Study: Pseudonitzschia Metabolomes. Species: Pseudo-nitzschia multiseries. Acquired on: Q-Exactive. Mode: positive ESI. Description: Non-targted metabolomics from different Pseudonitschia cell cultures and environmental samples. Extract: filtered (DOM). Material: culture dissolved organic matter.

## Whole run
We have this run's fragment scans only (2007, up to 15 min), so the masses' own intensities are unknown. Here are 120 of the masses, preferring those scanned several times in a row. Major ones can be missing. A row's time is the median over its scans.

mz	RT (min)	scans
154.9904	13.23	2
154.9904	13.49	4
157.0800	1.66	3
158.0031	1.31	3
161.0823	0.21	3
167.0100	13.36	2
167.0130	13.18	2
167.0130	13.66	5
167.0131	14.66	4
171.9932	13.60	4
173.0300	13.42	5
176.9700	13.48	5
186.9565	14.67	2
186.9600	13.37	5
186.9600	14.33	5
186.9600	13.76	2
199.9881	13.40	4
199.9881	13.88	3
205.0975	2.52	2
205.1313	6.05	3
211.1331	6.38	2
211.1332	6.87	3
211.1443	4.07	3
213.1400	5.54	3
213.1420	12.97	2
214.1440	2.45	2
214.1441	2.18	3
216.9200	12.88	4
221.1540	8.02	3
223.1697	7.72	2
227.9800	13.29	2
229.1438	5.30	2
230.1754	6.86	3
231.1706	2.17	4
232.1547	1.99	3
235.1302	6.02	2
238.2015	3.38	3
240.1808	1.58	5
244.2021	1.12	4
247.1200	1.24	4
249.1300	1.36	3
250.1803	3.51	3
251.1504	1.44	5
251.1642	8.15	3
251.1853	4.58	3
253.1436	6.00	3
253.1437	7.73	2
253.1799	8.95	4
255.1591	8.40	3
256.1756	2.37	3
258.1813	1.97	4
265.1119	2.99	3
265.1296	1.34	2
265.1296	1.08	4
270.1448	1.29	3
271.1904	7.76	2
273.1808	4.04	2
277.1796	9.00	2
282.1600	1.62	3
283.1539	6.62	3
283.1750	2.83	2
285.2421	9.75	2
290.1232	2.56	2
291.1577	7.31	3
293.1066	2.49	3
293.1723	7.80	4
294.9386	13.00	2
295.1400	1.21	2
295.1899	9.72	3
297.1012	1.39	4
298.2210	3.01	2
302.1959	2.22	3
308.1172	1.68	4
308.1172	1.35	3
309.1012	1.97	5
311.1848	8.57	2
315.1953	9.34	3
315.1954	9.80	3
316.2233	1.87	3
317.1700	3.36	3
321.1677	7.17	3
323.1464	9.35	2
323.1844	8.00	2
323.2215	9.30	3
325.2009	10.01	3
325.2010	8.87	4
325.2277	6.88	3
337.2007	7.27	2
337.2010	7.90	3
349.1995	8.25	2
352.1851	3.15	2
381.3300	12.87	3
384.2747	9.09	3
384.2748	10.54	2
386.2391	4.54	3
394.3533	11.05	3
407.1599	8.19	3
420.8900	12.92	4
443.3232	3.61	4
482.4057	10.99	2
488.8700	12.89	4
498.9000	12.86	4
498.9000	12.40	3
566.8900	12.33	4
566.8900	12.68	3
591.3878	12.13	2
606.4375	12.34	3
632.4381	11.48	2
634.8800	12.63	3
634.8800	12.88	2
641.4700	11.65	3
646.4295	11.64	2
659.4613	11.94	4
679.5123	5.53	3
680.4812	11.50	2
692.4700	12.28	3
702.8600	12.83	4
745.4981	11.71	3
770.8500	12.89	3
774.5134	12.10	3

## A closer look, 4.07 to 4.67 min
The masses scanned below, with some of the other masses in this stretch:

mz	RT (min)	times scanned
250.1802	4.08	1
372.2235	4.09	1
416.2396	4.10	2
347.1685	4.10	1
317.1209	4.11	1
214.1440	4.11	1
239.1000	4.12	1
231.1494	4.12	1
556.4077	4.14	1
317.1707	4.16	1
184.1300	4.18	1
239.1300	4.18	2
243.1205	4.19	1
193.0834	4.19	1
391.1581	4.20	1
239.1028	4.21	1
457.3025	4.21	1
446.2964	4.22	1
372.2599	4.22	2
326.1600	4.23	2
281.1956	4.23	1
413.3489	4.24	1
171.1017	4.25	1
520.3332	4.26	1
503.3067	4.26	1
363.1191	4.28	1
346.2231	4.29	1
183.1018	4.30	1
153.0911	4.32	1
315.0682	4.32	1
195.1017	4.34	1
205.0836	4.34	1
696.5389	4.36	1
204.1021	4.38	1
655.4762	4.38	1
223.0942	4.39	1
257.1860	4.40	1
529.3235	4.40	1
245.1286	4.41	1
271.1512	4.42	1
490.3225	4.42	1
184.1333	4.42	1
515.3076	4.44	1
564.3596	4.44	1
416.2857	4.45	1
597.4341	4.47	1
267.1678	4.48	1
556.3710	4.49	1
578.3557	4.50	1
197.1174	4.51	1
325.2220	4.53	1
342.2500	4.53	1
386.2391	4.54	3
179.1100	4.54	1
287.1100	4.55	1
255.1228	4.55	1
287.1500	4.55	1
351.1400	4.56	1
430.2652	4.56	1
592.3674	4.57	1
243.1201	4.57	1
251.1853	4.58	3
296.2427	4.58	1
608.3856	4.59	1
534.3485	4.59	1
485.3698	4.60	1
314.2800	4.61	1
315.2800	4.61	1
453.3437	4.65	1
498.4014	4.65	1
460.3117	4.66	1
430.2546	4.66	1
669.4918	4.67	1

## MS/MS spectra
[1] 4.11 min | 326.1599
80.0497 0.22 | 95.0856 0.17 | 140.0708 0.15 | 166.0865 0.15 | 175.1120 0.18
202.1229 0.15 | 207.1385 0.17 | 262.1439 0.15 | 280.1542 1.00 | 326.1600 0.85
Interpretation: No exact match. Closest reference: 3-Pyrrolidineacetic acid, 2-carboxy-4-[(1Z,3E,5R)-5-carboxy-1-methyl-1,3-hexadien-1-yl]-, (2S,3S,4S)-, CC(=CC=CC(C)C(=O)O)C1CNC(C(=O)O)C1CC(=O)O ([M+H]+ 312.1442), shifted by +14.0157 (+CH2). That gives C16H23NO6 ([M+H]+). Likely change: one more CH2 (methylated form or homolog).
Assigned peaks:
326.1600 = C16H24NO6+ precursor
280.1542 = C15H22NO4+ (loss of CH2O2)
262.1439 = C15H20NO3+ (loss of CH2O2 + H2O)
207.1385 = C13H19O2+
202.1229 = C13H16NO+
175.1120 = C12H15O+
166.0865 = C9H12NO2+
140.0708 = C7H10NO2+
95.0856 = C7H11+
80.0497 = C5H6N+

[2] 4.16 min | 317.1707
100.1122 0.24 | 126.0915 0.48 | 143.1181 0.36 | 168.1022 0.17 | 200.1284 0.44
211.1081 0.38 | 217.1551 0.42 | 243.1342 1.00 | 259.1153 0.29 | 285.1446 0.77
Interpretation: [M+H]+ of C14H24N2O6; best candidate, uncertain: COC(=O)CC(=O)NCCCCCCNC(=O)CC(=O)OC. Confidence 0.54.
Possible structures for C14H24N2O6 [M+H]+ (probability):
COC(=O)CC(=O)NCCCCCCNC(=O)CC(=O)OC: 0.54
none of these: 0.46
Assigned peaks:
285.1446 = C13H21N2O5+ (loss of CH4O)
243.1342 = C11H19N2O4+ (loss of C3H6O2)
217.1551 = C10H21N2O3+
211.1081 = C10H15N2O3+
200.1284 = C10H18NO3+
168.1022 = C9H14NO2+
143.1181 = C7H15N2O+
126.0915 = C7H12NO+
100.1122 = C6H14N+

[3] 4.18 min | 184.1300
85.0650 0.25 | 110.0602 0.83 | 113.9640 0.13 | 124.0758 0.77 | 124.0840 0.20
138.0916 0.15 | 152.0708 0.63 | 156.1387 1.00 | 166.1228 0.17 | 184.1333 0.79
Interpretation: By mass alone: 124.0758 C7H10NO+.

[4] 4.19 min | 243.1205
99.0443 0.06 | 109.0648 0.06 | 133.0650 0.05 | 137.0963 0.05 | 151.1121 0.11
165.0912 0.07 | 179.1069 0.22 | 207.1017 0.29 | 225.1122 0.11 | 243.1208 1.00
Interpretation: Not annotated.

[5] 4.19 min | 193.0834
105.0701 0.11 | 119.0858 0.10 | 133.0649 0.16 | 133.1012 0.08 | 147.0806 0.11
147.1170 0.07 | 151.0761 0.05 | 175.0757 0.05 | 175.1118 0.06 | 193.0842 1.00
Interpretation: Likely formula C9H14O3 ([M+Na]+, ion C9H14NaO3+). Confidence 0.77.
Assigned peaks:
193.0842 = C9H14NaO3+ precursor
151.0761 = C9H11O2+
133.0649 = C9H9O+
119.0858 = C9H11+
105.0701 = C8H9+

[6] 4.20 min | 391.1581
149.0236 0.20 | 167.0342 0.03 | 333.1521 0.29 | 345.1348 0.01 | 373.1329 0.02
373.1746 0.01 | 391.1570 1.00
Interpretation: Likely formula C15H28O10 ([M+Na]+, ion C15H28NaO10+). A better scan would help confirm this. Confidence 0.70.
Possible structures for C15H28O10 [M+Na]+ (probability):
COC(=O)COCCOCCOCCOCCOCCOCC(=O)O: 0.28
none of these: 0.72
Assigned peaks:
391.1570 = C15H28NaO10+ precursor
333.1521 = C13H26NaO8+ (loss of C2H2O2)
167.0342 = C8H7O4+
149.0236 = C8H5O3+

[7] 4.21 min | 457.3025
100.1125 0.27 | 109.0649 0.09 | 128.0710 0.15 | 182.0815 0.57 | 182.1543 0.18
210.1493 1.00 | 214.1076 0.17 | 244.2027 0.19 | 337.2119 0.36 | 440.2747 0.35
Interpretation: Composition C22H41N4O6+; not identified further. Confidence 0.99.
Assigned peaks:
440.2747 = C22H38N3O6+ (loss of NH3)
337.2119 = C18H29N2O4+
244.2027 = C12H26N3O2+
214.1076 = C10H16NO4+
210.1493 = C12H20NO2+
182.1543 = C11H20NO+
182.0815 = C9H12NO3+
128.0710 = C6H10NO2+
109.0649 = C7H9O+
100.1125 = C6H14N+

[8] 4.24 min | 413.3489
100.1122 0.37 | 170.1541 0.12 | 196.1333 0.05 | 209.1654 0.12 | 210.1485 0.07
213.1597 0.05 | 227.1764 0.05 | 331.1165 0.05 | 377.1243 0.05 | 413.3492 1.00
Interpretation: Candidate ion formulas, none certain: C22H45N4O3+ 0.84. Top candidate: [M+H]+ of C22H44N4O3. Under C22H45N4O3+: peaks explained: 227.1764 C12H23N2O2+, 213.1597 C11H21N2O2+, 210.1485 C12H20NO2+, 209.1654 C12H21N2O+, 196.1333 C11H18NO2+, 170.1541 C10H20NO+, 100.1122 C6H14N+.

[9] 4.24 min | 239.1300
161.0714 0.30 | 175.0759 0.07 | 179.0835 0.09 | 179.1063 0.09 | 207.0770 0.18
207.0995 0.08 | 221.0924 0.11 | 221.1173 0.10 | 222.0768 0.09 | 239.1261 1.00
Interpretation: Unassigned.

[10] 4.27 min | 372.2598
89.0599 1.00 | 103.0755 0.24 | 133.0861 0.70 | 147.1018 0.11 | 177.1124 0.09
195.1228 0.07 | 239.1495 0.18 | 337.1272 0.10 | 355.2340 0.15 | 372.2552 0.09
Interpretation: Likely formula C16H34O8 ([M+NH4]+, ion C16H38NO8+). Confidence 0.97.
Possible structures for C16H34O8 [M+NH4]+ (probability):
CC(CO)OCC(C)OCCOCCOCCOCCOCCO (in silico): 0.10
CC(O)COC(C)COCCOCCOCCOCCOCCO (in silico): 0.06
none of these: 0.84
Assigned peaks:
355.2340 = C16H35O8+ (loss of NH3)
239.1495 = C10H23O6+
195.1228 = C8H19O5+
177.1124 = C8H17O4+
147.1018 = C7H15O3+
133.0861 = C6H13O3+
103.0755 = C5H11O2+
89.0599 = C4H9O2+

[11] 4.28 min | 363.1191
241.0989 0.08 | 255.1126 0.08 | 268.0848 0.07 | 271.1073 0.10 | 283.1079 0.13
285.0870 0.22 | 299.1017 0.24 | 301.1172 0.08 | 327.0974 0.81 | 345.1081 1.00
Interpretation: Likely formula C17H18N2O7 ([M+H]+, ion C17H19N2O7+). Confidence 0.83.
Assigned peaks:
345.1081 = C17H17N2O6+ (loss of H2O)
327.0974 = C17H15N2O5+ (loss of 2 H2O)
285.0870 = C15H13N2O4+ (loss of C2H6O3)
283.1079 = C16H15N2O3+ (loss of CH4O4)
271.1073 = C15H15N2O3+ (loss of C2H4O4)
255.1126 = C15H15N2O2+

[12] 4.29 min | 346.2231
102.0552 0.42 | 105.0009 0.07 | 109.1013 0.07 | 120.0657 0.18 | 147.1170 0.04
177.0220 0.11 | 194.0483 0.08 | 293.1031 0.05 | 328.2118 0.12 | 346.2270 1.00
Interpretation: Candidate ion formulas, none certain: C17H32NO6+ 0.84. Top candidate: [M+H]+ of C17H31NO6. Under C17H32NO6+: assigned product ions: 328.2118 C17H30NO5+, 147.1170 C11H15+, 120.0657 C4H10NO3+, 109.1013 C8H13+, 102.0552 C4H8NO2+. Mass differences fit H2O to 328.2118.

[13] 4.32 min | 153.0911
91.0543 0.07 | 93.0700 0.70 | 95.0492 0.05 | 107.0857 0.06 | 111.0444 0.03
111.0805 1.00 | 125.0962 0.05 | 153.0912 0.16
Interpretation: Composition C9H13O2+; not identified further. Confidence 1.00.
Assigned peaks:
153.0912 = C9H13O2+ precursor
125.0962 = C8H13O+ (loss of CO)
111.0805 = C7H11O+ (loss of C2H2O)
107.0857 = C8H11+ (loss of CH2O2)
95.0492 = C6H7O+ (loss of C3H6O)
93.0700 = C7H9+ (loss of C2H4O2)
91.0543 = C7H7+ (loss of C2H6O2)

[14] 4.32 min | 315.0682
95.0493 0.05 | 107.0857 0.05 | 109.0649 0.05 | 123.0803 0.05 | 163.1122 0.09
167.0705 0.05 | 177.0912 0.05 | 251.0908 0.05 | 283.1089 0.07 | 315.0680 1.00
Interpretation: By mass alone: 109.0649 C7H9O+, 107.0857 C8H11+, 95.0493 C6H7O+.

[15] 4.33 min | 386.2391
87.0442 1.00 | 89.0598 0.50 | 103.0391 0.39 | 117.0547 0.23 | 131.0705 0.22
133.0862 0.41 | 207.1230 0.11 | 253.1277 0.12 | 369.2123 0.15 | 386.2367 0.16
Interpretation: Likely formula C16H32O9 ([M+NH4]+, ion C16H36NO9+). Confidence 0.92.
Possible structures for C16H32O9 [M+NH4]+ (probability):
CCOC(=O)COCCOCCOCCOCCOCCOCCO: 0.15
none of these: 0.85
Assigned peaks:
386.2367 = C16H36NO9+ precursor
369.2123 = C16H33O9+ (loss of NH3)
253.1277 = C10H21O7+
207.1230 = C9H19O5+
133.0862 = C6H13O3+
131.0705 = C6H11O3+
117.0547 = C5H9O3+
103.0391 = C4H7O3+
89.0598 = C4H9O2+
87.0442 = C4H7O2+

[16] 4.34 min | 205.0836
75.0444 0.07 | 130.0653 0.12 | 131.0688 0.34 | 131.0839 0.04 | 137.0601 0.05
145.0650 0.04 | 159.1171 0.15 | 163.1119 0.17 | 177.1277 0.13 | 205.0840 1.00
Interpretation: Ion formula probably C10H14NaO3+. This ion alone may not settle the call.

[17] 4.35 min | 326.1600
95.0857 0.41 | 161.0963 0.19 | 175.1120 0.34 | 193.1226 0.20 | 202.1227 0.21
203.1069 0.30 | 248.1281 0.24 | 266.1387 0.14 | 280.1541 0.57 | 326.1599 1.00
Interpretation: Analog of 3-Pyrrolidineacetic acid, 2-carboxy-4-[(1Z,3E,5R)-5-carboxy-1-methyl-1,3-hexadien-1-yl]-, (2S,3S,4S)- (CC(=CC=CC(C)C(=O)O)C1CNC(C(=O)O)C1CC(=O)O); mass difference +14.0157, +CH2. Ion C16H24NO6+, neutral C16H23NO6. Most simply one more CH2 (methylated form or homolog), position undetermined. The link is tentative.
Assigned peaks:
326.1599 = C16H24NO6+ precursor
280.1541 = C15H22NO4+ (loss of CH2O2)
266.1387 = C14H20NO4+ (loss of C2H4O2)
248.1281 = C14H18NO3+ (loss of C2H6O3)
203.1069 = C13H15O2+
202.1227 = C13H16NO+
193.1226 = C12H17O2+
175.1120 = C12H15O+
161.0963 = C11H13O+
95.0857 = C7H11+

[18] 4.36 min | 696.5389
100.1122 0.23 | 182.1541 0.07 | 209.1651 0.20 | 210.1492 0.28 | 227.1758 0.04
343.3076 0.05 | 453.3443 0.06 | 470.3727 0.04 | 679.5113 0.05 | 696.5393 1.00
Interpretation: Ion formula probably C36H70N7O6+. Confidence 0.68.
Assigned peaks:
696.5393 = C36H70N7O6+ precursor
679.5113 = C36H67N6O6+ (loss of NH3)
453.3443 = C24H45N4O4+
343.3076 = C18H39N4O2+
227.1758 = C12H23N2O2+
210.1492 = C12H20NO2+
209.1651 = C12H21N2O+
182.1541 = C11H20NO+
100.1122 = C6H14N+

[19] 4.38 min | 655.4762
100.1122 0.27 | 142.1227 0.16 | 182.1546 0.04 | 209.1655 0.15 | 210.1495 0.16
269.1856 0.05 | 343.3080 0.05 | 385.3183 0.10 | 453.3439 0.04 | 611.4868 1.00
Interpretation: Mass differences fit CO2 to 611.4868. By mass alone: 142.1227 C8H16NO+, 100.1122 C6H14N+.

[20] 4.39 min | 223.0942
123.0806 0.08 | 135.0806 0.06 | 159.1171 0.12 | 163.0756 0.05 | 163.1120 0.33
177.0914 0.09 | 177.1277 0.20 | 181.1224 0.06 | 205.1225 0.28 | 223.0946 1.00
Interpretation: Likely formula C10H16O4 ([M+Na]+, ion C10H16NaO4+).

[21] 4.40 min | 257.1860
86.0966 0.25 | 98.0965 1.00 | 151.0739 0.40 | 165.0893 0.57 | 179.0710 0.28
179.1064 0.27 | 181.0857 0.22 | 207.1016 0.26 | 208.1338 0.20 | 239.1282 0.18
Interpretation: Ion formula probably C13H25N2O3+. Confidence 0.87.
Possible structures for C13H21NO3 [M+NH4]+ (probability):
Levomoprolol, COc1ccccc1OCC(O)CNC(C)C: 0.10
none of these: 0.90
Assigned peaks:
208.1338 = C12H18NO2+
179.1064 = C11H15O2+
98.0965 = C6H12N+
86.0966 = C5H12N+

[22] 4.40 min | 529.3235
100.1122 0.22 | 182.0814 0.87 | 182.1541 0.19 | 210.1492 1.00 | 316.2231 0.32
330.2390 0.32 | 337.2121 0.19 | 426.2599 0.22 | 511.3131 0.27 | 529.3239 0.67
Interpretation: Likely formula C25H44N4O8 ([M+H]+, ion C25H45N4O8+). Confidence 0.97.
Assigned peaks:
529.3239 = C25H45N4O8+ precursor
511.3131 = C25H43N4O7+ (loss of H2O)
426.2599 = C21H36N3O6+
337.2121 = C18H29N2O4+
330.2390 = C16H32N3O4+
316.2231 = C15H30N3O4+
210.1492 = C12H20NO2+
182.1541 = C11H20NO+
182.0814 = C9H12NO3+
100.1122 = C6H14N+

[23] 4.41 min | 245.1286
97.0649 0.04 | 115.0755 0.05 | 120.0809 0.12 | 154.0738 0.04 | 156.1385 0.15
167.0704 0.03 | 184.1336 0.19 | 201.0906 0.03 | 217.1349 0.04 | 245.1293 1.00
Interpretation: Likely formula C14H16N2O2 ([M+H]+, ion C14H17N2O2+).

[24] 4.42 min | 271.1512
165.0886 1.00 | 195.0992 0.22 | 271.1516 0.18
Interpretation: Unknown.

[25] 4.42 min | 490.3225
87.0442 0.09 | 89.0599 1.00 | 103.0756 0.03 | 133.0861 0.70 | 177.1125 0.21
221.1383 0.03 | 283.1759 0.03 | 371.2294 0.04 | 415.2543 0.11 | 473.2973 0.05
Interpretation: Likely COCCOCCOCCOCCOCCOCCOCCOCCOCCOCCO (C21H44O11, [M+NH4]+). Confidence 0.72. Class: Organooxygen compounds.
Possible structures for C21H44O11 [M+NH4]+ (probability):
COCCOCCOCCOCCOCCOCCOCCOCCOCCOCCO: 0.72
none of these: 0.28
Assigned peaks:
473.2973 = C21H45O11+ (loss of NH3)
415.2543 = C18H39O10+ (*OCCOCCOCCOCCOCCOCCOCCOCCOCCO)
177.1125 = C8H17O4+
133.0861 = C6H13O3+
89.0599 = C4H9O2+
87.0442 = C4H7O2+

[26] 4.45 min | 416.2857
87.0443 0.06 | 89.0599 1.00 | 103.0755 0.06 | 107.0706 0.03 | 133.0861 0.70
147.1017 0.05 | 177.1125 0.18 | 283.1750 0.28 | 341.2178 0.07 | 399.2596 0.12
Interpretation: Likely formula C18H38O9 ([M+NH4]+, ion C18H42NO9+). Confidence 0.80.
Possible structures for C18H38O9 [M+NH4]+ (probability):
3,6,9,12,15,18,21,24-octaoxahexacosan-1-ol, CCOCCOCCOCCOCCOCCOCCOCCOCCO: 0.23
none of these: 0.77
Assigned peaks:
399.2596 = C18H39O9+ (loss of NH3)
341.2178 = C15H33O8+ (loss of C3H9NO)
283.1750 = C12H27O7+
177.1125 = C8H17O4+
147.1017 = C7H15O3+
133.0861 = C6H13O3+
103.0755 = C5H11O2+
89.0599 = C4H9O2+
87.0443 = C4H7O2+

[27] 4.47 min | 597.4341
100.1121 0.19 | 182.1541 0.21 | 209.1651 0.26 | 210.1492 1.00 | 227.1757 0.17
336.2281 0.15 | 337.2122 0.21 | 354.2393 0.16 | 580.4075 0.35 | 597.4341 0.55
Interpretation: Likely formula C30H56N6O6 ([M+H]+, ion C30H57N6O6+). Confidence 0.95.
Possible structures for C30H56N6O6 [M+H]+ (probability):
NC(=O)CCCCC(=O)NCCCCCCNC(=O)CCCCC(=O)NCCCCCCNC(=O)CCCCC(N)=O (in silico): 0.14
none of these: 0.86
Assigned peaks:
597.4341 = C30H57N6O6+ precursor
580.4075 = C30H54N5O6+ (loss of NH3)
354.2393 = C18H32N3O4+
337.2122 = C18H29N2O4+
336.2281 = C18H30N3O3+
227.1757 = C12H23N2O2+
210.1492 = C12H20NO2+
209.1651 = C12H21N2O+
182.1541 = C11H20NO+
100.1121 = C6H14N+

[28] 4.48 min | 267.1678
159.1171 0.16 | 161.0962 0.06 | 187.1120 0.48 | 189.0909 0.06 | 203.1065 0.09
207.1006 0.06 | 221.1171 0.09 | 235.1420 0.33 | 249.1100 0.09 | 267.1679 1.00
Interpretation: Ion formula probably C12H24N2NaO3+. This spectrum alone may not be enough to confirm it.

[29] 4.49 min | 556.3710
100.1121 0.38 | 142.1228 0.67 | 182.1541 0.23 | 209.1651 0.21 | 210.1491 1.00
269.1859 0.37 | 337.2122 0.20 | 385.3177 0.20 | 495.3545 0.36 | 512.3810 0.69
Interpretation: Likely formula C27H49N5O7 ([M+H]+, ion C27H50N5O7+). Confidence 0.84.
Assigned peaks:
512.3810 = C26H50N5O5+ (loss of CO2)
495.3545 = C26H47N4O5+ (loss of CH3NO2)
385.3177 = C20H41N4O3+
337.2122 = C18H29N2O4+
269.1859 = C14H25N2O3+
210.1491 = C12H20NO2+
209.1651 = C12H21N2O+
182.1541 = C11H20NO+
142.1228 = C8H16NO+
100.1121 = C6H14N+

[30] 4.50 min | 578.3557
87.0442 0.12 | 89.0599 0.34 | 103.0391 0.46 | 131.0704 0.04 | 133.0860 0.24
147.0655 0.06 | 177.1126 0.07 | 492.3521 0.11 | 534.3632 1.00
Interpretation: Candidate ion formulas, none certain: C28H52NO11+ 0.09. By mass alone: 147.0655 C6H11O4+, 133.0860 C6H13O3+, 103.0391 C4H7O3+, 89.0599 C4H9O2+, 87.0442 C4H7O2+.

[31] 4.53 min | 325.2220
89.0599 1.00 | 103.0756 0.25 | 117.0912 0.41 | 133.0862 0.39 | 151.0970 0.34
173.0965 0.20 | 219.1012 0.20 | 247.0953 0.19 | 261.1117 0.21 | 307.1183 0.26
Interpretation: Likely formula C15H32O7 ([M+H]+, ion C15H33O7+). Confidence 0.88.
Assigned peaks:
173.0965 = C12H13O+
151.0970 = C6H15O4+
133.0862 = C6H13O3+
117.0912 = C6H13O2+
103.0756 = C5H11O2+
89.0599 = C4H9O2+

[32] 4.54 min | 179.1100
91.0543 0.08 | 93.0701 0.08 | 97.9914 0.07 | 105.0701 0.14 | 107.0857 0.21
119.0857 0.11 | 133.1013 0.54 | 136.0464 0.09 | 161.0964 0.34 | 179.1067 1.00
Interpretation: Not annotated.

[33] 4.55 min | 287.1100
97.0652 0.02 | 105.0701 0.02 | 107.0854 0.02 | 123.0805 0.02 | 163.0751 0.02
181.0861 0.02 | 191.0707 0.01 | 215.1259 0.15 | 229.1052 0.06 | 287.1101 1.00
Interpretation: Ion formula probably C11H20NaO7+. Confidence 0.58.
Assigned peaks:
287.1101 = C11H20NaO7+ precursor
229.1052 = C9H18NaO5+ (loss of C2H2O2)
215.1259 = C9H20NaO4+ (loss of C2O3)
191.0707 = C11H11O3+
181.0861 = C10H13O3+
163.0751 = C10H11O2+
123.0805 = C8H11O+
107.0854 = C8H11+
105.0701 = C8H9+
97.0652 = C6H9O+

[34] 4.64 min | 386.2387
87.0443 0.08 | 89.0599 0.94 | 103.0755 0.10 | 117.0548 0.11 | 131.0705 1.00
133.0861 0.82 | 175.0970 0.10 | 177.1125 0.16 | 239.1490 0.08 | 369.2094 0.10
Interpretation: Likely formula C16H32O9 ([M+NH4]+, ion C16H36NO9+). Confidence 0.99.
Possible structures for C16H32O9 [M+NH4]+ (probability):
COC(=O)CCOCCOCCOCCOCCOCCOCCO: 0.16
none of these: 0.84
Assigned peaks:
239.1490 = C10H23O6+
177.1125 = C8H17O4+
175.0970 = C8H15O4+
133.0861 = C6H13O3+
131.0705 = C6H11O3+
117.0548 = C5H9O3+
103.0755 = C5H11O2+
89.0599 = C4H9O2+
87.0443 = C4H7O2+

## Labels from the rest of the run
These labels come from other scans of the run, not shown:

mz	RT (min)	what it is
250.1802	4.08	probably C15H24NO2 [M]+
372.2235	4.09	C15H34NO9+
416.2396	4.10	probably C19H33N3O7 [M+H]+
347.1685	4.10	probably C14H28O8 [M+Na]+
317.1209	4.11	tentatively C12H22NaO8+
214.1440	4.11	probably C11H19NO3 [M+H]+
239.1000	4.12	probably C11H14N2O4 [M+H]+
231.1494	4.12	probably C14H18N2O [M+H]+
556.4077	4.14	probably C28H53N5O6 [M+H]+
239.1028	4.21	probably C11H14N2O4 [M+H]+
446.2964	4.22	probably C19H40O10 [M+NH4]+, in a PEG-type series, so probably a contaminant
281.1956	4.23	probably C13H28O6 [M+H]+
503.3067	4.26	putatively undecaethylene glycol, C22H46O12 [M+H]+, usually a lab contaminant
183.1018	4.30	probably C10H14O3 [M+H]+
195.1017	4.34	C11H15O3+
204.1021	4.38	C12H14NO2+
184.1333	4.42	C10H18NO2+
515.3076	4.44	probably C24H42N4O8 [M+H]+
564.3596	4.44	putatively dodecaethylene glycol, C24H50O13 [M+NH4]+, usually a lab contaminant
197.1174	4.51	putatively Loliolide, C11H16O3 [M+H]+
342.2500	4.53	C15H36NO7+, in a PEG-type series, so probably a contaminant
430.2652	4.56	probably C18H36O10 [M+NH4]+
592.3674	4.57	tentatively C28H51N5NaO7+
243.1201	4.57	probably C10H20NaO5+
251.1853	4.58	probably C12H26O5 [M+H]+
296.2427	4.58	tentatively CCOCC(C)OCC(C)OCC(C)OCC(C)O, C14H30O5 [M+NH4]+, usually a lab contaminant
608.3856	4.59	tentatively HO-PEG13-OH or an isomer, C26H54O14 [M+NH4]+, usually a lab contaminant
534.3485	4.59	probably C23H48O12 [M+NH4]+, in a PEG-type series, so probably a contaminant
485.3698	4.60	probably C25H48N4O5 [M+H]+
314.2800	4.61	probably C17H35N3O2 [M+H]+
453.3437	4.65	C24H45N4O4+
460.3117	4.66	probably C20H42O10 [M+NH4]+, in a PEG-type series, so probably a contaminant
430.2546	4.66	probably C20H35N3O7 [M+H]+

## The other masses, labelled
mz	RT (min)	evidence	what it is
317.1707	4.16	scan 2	tentatively COC(=O)CC(=O)NCCCCCCNC(=O)CC(=O)OC, C14H24N2O6 [M+H]+, usually a lab contaminant
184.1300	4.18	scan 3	unassigned
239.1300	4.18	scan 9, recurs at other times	unassigned (perhaps background, or a peak's tail)
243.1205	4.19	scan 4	unassigned
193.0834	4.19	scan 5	probably C9H14O3 [M+Na]+
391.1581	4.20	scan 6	probably C15H28O10 [M+Na]+
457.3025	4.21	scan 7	C22H41N4O6+
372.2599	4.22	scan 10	probably C16H34O8 [M+NH4]+, in a PEG-type series, so probably a contaminant
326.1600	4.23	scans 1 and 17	probably C16H23NO6 [M+H]+
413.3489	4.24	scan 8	unassigned
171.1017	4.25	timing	probably [M+H]+ of the molecule that gives 193.0834 (C9H14O3)
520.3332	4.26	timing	probably [M+NH4]+ of the molecule that gives 503.3067 (putatively undecaethylene glycol), usually a lab contaminant
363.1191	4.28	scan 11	probably C17H18N2O7 [M+H]+
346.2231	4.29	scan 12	unassigned
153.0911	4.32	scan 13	C9H13O2+
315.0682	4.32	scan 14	unassigned
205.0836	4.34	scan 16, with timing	probably [M+Na]+ of the molecule that gives 183.1018 (C10H14O3)
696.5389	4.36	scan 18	tentatively C36H70N7O6+
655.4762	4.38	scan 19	unassigned
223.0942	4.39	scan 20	probably C10H16O4 [M+Na]+
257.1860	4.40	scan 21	tentatively C13H25N2O3+
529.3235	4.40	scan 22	probably C25H44N4O8 [M+H]+
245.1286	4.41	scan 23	probably C14H16N2O2 [M+H]+
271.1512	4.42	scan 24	unassigned
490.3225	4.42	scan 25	likely COCCOCCOCCOCCOCCOCCOCCOCCOCCOCCO, C21H44O11 [M+NH4]+, usually a lab contaminant
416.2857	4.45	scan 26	probably C18H38O9 [M+NH4]+, in a PEG-type series, so probably a contaminant
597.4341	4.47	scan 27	probably C30H56N6O6 [M+H]+
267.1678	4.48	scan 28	tentatively C12H24N2NaO3+
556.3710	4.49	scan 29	probably C27H49N5O7 [M+H]+
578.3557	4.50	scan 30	unassigned
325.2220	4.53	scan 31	probably C15H32O7 [M+H]+
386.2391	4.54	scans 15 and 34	probably C16H32O9 [M+NH4]+
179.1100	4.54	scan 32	unassigned
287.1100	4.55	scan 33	tentatively C11H20NaO7+
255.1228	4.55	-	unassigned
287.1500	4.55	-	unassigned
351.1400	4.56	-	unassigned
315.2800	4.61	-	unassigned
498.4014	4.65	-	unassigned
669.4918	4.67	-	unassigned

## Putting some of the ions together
- At 4.19 min, 2 masses probably come from one molecule, C9H14O3: 193.0834 [M+Na]+ and 171.1017 [M+H]+.
- At 4.26 min, 2 masses probably come from one molecule, putatively undecaethylene glycol (C22H46O12), usually a lab contaminant: 503.3067 [M+H]+ and 520.3332 [M+NH4]+.
- At 4.30 min, 2 masses probably come from one molecule, C10H14O3: 183.1018 [M+H]+ and 205.0836 [M+Na]+.